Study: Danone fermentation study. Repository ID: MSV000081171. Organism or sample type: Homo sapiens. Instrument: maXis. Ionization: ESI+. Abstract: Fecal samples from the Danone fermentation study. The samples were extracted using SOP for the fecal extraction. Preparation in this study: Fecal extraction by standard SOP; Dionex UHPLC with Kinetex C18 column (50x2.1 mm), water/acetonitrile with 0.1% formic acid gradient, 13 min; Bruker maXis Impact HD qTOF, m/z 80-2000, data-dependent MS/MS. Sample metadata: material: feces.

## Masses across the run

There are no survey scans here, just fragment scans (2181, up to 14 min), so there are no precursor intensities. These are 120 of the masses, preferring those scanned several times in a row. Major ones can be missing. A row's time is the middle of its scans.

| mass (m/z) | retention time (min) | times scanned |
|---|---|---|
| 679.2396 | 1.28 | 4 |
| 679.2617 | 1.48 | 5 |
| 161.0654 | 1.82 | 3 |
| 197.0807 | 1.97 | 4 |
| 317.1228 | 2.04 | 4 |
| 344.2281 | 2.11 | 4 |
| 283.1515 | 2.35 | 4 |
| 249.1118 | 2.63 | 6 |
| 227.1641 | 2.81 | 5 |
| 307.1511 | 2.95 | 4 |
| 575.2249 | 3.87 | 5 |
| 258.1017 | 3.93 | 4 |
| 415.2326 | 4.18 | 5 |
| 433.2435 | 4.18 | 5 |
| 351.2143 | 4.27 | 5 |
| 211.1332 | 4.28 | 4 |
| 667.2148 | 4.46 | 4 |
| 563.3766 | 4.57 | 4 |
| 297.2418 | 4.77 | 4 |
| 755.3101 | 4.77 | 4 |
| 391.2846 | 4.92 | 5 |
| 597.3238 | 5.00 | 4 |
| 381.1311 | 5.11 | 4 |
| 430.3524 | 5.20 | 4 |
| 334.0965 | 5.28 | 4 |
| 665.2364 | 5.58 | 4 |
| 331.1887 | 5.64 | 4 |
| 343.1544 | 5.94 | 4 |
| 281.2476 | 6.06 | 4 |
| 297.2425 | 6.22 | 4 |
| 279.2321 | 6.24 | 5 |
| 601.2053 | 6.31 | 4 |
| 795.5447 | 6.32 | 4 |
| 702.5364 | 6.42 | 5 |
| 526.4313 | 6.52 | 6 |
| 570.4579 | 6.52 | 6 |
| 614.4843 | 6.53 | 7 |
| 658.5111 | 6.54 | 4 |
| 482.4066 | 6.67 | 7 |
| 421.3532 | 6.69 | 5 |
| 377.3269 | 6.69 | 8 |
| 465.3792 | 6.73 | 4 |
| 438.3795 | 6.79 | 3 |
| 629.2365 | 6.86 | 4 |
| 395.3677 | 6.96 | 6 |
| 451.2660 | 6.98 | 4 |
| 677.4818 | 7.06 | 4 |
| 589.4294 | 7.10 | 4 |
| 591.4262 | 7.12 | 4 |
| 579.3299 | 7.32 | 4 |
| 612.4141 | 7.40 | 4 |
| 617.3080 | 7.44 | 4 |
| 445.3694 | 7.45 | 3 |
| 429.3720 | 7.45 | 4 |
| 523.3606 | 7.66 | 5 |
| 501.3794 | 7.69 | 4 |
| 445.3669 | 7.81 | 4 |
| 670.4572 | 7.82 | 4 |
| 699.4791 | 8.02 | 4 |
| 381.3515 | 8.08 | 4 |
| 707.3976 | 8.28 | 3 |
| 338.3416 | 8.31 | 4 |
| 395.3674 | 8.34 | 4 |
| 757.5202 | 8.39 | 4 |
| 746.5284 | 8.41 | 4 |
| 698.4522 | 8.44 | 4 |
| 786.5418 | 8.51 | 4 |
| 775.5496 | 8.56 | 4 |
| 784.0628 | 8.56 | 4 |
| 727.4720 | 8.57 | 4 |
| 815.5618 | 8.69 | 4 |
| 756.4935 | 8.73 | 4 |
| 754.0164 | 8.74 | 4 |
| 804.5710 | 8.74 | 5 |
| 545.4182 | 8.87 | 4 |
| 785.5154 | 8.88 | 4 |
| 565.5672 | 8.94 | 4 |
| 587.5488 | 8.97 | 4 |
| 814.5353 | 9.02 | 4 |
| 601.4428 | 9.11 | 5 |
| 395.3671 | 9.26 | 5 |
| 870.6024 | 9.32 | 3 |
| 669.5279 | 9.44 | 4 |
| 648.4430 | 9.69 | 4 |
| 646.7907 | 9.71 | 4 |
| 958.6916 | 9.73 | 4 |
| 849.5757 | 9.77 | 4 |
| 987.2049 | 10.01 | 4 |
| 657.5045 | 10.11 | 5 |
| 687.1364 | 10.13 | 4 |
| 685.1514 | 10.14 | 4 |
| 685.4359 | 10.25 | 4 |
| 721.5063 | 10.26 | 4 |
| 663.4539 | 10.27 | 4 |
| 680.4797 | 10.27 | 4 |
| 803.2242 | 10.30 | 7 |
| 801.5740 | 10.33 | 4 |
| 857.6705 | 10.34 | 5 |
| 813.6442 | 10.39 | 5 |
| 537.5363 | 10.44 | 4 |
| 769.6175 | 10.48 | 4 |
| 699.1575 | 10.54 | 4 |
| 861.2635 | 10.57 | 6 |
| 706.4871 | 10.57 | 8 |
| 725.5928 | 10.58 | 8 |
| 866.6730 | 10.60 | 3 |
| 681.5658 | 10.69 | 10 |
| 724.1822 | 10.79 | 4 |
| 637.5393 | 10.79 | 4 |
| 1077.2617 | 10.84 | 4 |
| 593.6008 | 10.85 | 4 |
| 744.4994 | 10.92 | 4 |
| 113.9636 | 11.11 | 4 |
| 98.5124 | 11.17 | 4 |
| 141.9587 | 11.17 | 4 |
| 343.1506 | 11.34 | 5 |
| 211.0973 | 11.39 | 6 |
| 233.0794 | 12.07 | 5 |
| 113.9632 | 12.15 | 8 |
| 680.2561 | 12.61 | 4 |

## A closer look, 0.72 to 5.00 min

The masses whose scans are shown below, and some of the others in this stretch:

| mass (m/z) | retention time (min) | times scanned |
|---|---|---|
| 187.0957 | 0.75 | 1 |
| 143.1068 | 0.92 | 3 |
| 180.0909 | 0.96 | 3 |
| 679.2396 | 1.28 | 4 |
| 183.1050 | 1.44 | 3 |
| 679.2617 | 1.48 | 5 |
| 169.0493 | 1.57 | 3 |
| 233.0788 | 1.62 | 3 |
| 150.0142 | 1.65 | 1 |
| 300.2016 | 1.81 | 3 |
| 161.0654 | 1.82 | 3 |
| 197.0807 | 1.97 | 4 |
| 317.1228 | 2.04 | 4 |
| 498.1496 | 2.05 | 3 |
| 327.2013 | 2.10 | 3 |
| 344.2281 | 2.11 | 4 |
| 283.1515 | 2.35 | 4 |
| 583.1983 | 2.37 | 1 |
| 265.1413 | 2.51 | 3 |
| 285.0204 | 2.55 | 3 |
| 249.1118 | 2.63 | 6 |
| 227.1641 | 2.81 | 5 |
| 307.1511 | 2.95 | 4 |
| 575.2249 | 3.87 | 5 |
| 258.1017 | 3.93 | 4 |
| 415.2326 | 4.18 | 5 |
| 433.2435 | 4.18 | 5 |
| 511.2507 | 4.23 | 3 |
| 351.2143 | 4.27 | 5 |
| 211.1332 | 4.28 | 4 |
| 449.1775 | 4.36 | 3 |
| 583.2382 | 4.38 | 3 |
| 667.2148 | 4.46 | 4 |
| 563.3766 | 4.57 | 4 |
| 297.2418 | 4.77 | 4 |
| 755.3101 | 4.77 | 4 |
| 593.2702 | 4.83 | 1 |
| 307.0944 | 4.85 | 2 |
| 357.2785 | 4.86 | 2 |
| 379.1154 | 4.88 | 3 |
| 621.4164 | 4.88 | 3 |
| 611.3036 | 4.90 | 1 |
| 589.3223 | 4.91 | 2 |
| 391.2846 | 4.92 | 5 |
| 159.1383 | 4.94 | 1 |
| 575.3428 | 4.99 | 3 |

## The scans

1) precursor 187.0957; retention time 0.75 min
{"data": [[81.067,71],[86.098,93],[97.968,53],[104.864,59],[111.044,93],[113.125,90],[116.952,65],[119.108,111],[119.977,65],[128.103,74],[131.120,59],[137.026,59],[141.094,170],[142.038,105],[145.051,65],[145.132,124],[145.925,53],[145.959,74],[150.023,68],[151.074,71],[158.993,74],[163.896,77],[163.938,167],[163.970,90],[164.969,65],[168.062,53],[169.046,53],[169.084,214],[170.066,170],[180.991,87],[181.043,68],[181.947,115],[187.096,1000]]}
Ion formula C9H15O4+; adduct and structure open. This scan alone may not settle the call.

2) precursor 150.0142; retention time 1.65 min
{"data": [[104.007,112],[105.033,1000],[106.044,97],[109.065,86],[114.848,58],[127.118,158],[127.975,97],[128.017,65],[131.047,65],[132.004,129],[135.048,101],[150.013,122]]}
Mass differences fit H2O to 132.004.

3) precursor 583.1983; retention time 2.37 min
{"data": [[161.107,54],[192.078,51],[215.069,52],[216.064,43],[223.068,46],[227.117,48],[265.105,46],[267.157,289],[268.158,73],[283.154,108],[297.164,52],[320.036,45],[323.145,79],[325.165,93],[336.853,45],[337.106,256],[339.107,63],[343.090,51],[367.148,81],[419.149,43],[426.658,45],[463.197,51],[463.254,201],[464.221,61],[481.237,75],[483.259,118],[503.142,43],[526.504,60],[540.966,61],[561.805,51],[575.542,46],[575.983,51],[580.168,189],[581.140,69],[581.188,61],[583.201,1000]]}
Fragments with one fitting formula: 161.107 C10H13N2+.

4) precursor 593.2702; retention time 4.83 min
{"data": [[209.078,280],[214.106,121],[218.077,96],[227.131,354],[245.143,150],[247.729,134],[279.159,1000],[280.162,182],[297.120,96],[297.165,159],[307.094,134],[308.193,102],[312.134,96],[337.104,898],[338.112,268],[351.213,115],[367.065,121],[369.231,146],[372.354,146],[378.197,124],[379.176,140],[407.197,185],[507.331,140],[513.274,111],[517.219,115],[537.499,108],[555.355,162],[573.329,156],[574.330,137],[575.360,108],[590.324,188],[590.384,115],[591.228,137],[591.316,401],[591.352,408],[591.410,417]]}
Tentative composition C32H42NaO9+. This scan alone may not settle the call.

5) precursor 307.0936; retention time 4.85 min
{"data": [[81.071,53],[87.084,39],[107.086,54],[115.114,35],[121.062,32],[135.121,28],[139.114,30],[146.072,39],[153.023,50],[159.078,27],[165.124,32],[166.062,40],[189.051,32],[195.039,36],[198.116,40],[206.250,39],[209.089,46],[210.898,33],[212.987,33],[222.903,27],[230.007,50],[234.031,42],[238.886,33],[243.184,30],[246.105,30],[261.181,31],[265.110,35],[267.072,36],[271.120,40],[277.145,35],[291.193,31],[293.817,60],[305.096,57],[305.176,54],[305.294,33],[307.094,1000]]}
Tentative composition C17H16NaO4+.

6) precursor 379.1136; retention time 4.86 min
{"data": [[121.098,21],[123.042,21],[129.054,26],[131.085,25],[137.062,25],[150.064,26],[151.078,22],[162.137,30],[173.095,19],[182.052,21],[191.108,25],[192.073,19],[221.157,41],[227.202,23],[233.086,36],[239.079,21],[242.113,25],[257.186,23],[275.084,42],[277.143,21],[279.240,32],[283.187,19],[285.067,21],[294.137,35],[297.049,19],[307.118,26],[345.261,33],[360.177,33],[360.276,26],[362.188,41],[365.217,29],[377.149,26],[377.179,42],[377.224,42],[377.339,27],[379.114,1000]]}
Tentative composition C20H20NaO6+. This scan alone may not settle the call.

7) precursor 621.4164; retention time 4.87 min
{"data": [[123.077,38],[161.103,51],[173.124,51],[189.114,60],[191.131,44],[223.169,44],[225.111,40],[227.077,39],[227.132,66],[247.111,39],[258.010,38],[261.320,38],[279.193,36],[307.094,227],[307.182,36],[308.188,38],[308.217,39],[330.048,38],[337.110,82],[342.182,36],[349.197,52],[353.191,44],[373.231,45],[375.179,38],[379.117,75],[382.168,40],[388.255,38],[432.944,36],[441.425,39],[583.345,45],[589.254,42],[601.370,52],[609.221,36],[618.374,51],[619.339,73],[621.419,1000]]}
Tentative composition C30H62NaO11+. This ion alone may not settle the call.

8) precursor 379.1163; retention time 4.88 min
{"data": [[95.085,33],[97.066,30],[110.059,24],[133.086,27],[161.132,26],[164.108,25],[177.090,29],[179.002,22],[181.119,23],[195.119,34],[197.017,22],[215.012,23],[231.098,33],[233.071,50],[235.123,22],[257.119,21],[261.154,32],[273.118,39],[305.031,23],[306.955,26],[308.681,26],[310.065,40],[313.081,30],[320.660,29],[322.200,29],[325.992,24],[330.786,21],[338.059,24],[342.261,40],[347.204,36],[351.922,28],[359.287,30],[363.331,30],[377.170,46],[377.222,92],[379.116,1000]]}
Tentative composition C20H20NaO6+. This scan alone may not settle the call.

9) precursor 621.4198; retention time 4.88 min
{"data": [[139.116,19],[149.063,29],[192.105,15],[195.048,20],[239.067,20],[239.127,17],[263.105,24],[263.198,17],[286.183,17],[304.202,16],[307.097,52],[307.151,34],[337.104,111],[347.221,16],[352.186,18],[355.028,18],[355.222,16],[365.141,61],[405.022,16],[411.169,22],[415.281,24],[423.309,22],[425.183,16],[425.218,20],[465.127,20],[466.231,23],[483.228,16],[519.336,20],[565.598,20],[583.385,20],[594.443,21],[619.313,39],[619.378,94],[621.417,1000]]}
Ion formula C30H62NaO11+; adduct and structure open. This ion alone may not settle the call.

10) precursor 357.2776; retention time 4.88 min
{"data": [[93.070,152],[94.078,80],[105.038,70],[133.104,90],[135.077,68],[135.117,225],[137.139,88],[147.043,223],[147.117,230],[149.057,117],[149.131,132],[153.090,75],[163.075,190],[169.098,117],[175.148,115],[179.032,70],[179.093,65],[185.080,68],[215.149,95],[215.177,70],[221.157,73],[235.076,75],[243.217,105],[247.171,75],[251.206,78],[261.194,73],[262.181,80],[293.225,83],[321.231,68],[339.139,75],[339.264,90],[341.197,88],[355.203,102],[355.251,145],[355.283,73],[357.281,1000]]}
Ion formula C24H37O2+; adduct and structure open. This scan alone may not settle the call.

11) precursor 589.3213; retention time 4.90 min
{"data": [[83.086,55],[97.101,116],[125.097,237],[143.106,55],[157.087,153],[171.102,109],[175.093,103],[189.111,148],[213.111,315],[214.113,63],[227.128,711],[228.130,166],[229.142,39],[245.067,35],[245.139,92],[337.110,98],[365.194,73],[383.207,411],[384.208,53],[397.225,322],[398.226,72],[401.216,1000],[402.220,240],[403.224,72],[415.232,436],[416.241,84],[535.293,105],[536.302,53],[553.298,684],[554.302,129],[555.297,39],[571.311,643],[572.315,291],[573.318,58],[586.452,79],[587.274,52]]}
Tentative composition C29H49O12+.
Peak formulas, by exact mass:
  83.086 C6H11+
  97.101 C7H13+
  143.106 C8H15O2+
  171.102 C9H15O3+
  189.111 C9H17O4+
  213.111 C11H17O4+
  227.128 C12H19O4+
  245.139 C12H21O5+
  365.194 C20H29O6+
  383.207 C20H31O7+
  401.216 C20H33O8+
  415.232 C21H35O8+
  553.298 C29H45O10+ loss of 2 H2O
  571.311 C29H47O11+ loss of H2O

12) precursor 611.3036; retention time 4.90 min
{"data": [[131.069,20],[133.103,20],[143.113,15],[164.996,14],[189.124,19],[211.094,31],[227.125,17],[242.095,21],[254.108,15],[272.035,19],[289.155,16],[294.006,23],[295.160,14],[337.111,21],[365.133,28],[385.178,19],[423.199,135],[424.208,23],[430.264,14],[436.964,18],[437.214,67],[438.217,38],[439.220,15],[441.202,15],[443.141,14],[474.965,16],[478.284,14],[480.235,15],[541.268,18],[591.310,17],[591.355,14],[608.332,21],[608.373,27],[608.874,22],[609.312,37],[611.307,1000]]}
Ion formula C29H48NaO12+; adduct and structure open. This scan alone may not settle the call.

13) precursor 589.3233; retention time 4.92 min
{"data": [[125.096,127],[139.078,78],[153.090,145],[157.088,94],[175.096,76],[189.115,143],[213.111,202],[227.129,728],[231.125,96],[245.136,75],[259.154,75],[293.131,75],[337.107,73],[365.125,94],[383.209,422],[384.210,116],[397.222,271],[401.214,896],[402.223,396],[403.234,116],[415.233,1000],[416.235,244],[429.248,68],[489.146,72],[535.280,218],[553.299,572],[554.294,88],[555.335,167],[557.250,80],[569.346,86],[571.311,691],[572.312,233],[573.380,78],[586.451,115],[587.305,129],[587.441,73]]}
Tentative composition C29H49O12+.
Peak formulas, by exact mass:
  125.096 C8H13O+
  153.090 C9H13O2+
  175.096 C8H15O4+
  213.111 C11H17O4+
  227.129 C12H19O4+
  259.154 C13H23O5+
  293.131 C23H17+
  397.222 C21H33O7+
  401.214 C20H33O8+
  402.223 C20H34O8+•
  403.234 C20H35O8+
  415.233 C21H35O8+
  429.248 C22H37O8+
  553.299 C29H45O10+ loss of 2 H2O
  571.311 C29H47O11+ loss of H2O

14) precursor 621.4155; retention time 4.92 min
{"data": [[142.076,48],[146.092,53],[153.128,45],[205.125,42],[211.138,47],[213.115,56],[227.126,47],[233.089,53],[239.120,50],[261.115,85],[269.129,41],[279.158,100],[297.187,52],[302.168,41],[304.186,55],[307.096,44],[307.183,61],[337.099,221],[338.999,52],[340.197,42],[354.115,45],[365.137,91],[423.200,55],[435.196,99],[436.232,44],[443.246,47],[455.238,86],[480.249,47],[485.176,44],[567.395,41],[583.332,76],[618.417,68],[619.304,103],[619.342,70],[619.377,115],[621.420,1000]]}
Tentative composition C30H62NaO11+. This ion alone may not settle the call.

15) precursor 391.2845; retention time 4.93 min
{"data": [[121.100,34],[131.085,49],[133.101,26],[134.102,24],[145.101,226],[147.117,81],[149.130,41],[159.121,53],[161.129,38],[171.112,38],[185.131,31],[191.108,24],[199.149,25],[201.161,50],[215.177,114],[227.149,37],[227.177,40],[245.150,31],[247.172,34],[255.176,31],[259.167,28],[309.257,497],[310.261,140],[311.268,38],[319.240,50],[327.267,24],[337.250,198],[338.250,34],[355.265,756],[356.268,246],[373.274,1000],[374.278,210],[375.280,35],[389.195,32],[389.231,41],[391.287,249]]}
[M+H]+ of C24H38O4; best candidate, uncertain: 12-Ketolithocholic acid, CC(CCC(=O)O)C1CCC2C3CCC4CC(O)CCC4(C)C3CC(=O)C12C. (p = 0.60). Class: Steroids and steroid derivatives.
Peak formulas, by exact mass:
  131.085 C10H11+
  145.101 C11H13+
  147.117 C11H15+
  309.257 C23H33+
  319.240 C24H31+
  355.265 C24H35O2+ loss of 2 H2O
  373.274 C24H37O3+ loss of H2O
  391.287 C24H39O4+ precursor
Chance of each structure for C24H38O4 [M+H]+:
  12-Ketolithocholic acid, CC(CCC(=O)O)C1CCC2C3CCC4CC(O)CCC4(C)C3CC(=O)C12C: 60%
  CC(CCC(=O)O)C1CCC2C3CCC4CCCCC4(C)C3C(=O)C(O)C12C: 7%
  3beta-Hydroxy-11-oxo-5beta-cholan-24-oic Acid, CC(CCC(=O)O)C1CCC2C3CCC4CC(O)CCC4(C)C3C(=O)CC12C: 4%
  3a,7k-chenodeoxy-cholic-acid, CC(CCC(=O)O)C1CCC2C3C(=O)CC4CC(O)CCC4(C)C3CCC12C: 4%
  7beta-Hydroxy-12-oxo-5beta-cholan-24-oic Acid, CC(CCC(=O)O)C1CCC2C3C(O)CC4CCCCC4(C)C3CC(=O)C12C: 4%
  not listed: 21%

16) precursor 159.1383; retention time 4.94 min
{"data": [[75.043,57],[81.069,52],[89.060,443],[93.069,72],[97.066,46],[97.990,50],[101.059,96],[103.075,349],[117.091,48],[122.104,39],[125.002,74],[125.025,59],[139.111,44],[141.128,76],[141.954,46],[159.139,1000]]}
C9H19O2+; most likely C9H18O2 as [M+H]+. No structure assigned. This scan alone may not settle the call. (p = 0.88).
Peak formulas, by exact mass:
  81.069 C6H9+
  101.059 C5H9O2+ loss of C4H10
  103.075 C5H11O2+ loss of C4H8
  117.091 C6H13O2+ loss of C3H6
  141.128 C9H17O+ loss of H2O
  159.139 C9H19O2+ precursor
Chance of each structure for C9H18O2 [M+H]+:
  7-methyloctanoic acid, CC(C)CCCCCC(=O)O: 8%
  Perlargonic acid, CCCCCCCCC(=O)O: 5%
  4-Methyl-octanoic Acid, CCCCC(C)CCC(=O)O: 4%
  2-methyloctanoic acid, CCCCCCC(C)C(=O)O: 3%
  6-methyloctanoic acid, CCC(C)CCCCC(=O)O: 3%
  not listed: 77%

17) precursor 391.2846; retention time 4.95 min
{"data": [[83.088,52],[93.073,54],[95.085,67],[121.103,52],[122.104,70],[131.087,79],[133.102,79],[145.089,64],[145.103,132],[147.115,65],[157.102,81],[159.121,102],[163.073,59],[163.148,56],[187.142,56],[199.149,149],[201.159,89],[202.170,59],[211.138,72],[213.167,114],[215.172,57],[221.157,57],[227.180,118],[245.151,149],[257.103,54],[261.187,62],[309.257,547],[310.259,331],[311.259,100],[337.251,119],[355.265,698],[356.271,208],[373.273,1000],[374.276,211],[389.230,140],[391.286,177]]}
Ion formula C24H39O4+; adduct and structure open. This scan alone may not settle the call.

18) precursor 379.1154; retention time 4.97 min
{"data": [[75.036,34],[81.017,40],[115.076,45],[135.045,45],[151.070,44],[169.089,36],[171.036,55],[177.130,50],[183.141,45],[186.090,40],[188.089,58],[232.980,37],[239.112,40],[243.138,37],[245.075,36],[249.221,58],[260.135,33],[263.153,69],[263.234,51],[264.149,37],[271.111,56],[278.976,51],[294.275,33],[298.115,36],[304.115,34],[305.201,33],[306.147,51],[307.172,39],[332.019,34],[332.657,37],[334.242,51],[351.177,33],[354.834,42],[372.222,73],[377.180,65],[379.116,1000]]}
Tentative composition C20H20NaO6+. This scan alone may not settle the call.

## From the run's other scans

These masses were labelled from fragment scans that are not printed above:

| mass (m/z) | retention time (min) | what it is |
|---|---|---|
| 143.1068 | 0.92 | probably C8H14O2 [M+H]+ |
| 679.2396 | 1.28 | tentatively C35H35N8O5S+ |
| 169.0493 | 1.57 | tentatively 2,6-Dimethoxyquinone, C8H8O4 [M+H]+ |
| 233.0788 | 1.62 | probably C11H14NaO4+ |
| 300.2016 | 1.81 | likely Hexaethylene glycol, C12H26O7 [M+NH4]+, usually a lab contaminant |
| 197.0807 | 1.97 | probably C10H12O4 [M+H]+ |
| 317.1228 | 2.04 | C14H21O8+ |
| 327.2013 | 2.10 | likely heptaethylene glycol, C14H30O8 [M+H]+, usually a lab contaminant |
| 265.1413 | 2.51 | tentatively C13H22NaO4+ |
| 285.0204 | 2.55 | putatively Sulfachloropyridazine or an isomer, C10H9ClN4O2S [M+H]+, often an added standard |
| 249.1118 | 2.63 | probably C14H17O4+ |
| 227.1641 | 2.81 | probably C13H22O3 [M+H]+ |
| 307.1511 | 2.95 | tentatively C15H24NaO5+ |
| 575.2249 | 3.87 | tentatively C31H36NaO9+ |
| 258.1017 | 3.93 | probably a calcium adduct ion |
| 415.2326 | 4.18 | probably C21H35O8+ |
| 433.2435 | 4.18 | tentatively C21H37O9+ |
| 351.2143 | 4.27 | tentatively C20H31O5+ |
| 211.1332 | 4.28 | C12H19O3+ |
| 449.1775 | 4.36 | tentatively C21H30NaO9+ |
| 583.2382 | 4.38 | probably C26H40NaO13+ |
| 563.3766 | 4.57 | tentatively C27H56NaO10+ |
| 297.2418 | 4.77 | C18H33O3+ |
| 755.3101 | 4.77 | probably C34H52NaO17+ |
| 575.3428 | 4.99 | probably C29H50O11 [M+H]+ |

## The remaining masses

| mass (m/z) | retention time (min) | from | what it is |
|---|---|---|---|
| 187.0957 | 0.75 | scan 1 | probably C9H15O4+ |
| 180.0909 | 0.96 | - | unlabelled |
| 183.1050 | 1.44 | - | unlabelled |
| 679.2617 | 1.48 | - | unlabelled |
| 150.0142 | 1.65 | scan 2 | unlabelled |
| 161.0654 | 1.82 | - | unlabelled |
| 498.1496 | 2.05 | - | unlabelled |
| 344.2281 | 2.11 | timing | probably [M+NH4]+ of the molecule that gives 327.2013 (likely heptaethylene glycol), usually a lab contaminant |
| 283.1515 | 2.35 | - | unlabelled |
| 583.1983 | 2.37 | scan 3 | unlabelled |
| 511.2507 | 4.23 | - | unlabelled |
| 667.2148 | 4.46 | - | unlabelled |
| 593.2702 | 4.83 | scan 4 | tentatively C32H42NaO9+ |
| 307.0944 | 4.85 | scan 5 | tentatively C17H16NaO4+ |
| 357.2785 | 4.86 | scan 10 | probably C24H37O2+ |
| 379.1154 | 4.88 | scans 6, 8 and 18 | tentatively C20H20NaO6+ |
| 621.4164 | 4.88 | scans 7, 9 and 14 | tentatively C30H62NaO11+ |
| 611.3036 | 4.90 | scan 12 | probably C29H48NaO12+ |
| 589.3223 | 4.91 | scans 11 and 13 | tentatively C29H49O12+ |
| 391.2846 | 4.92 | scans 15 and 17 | tentatively 12-Ketolithocholic acid, C24H38O4 [M+H]+ |
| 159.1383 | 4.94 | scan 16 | probably C9H18O2 [M+H]+ |

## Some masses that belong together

- At 2.10 min, 2 masses probably come from one molecule, likely heptaethylene glycol (C14H30O8), usually a lab contaminant: 327.2013 [M+H]+ and 344.2281 [M+NH4]+.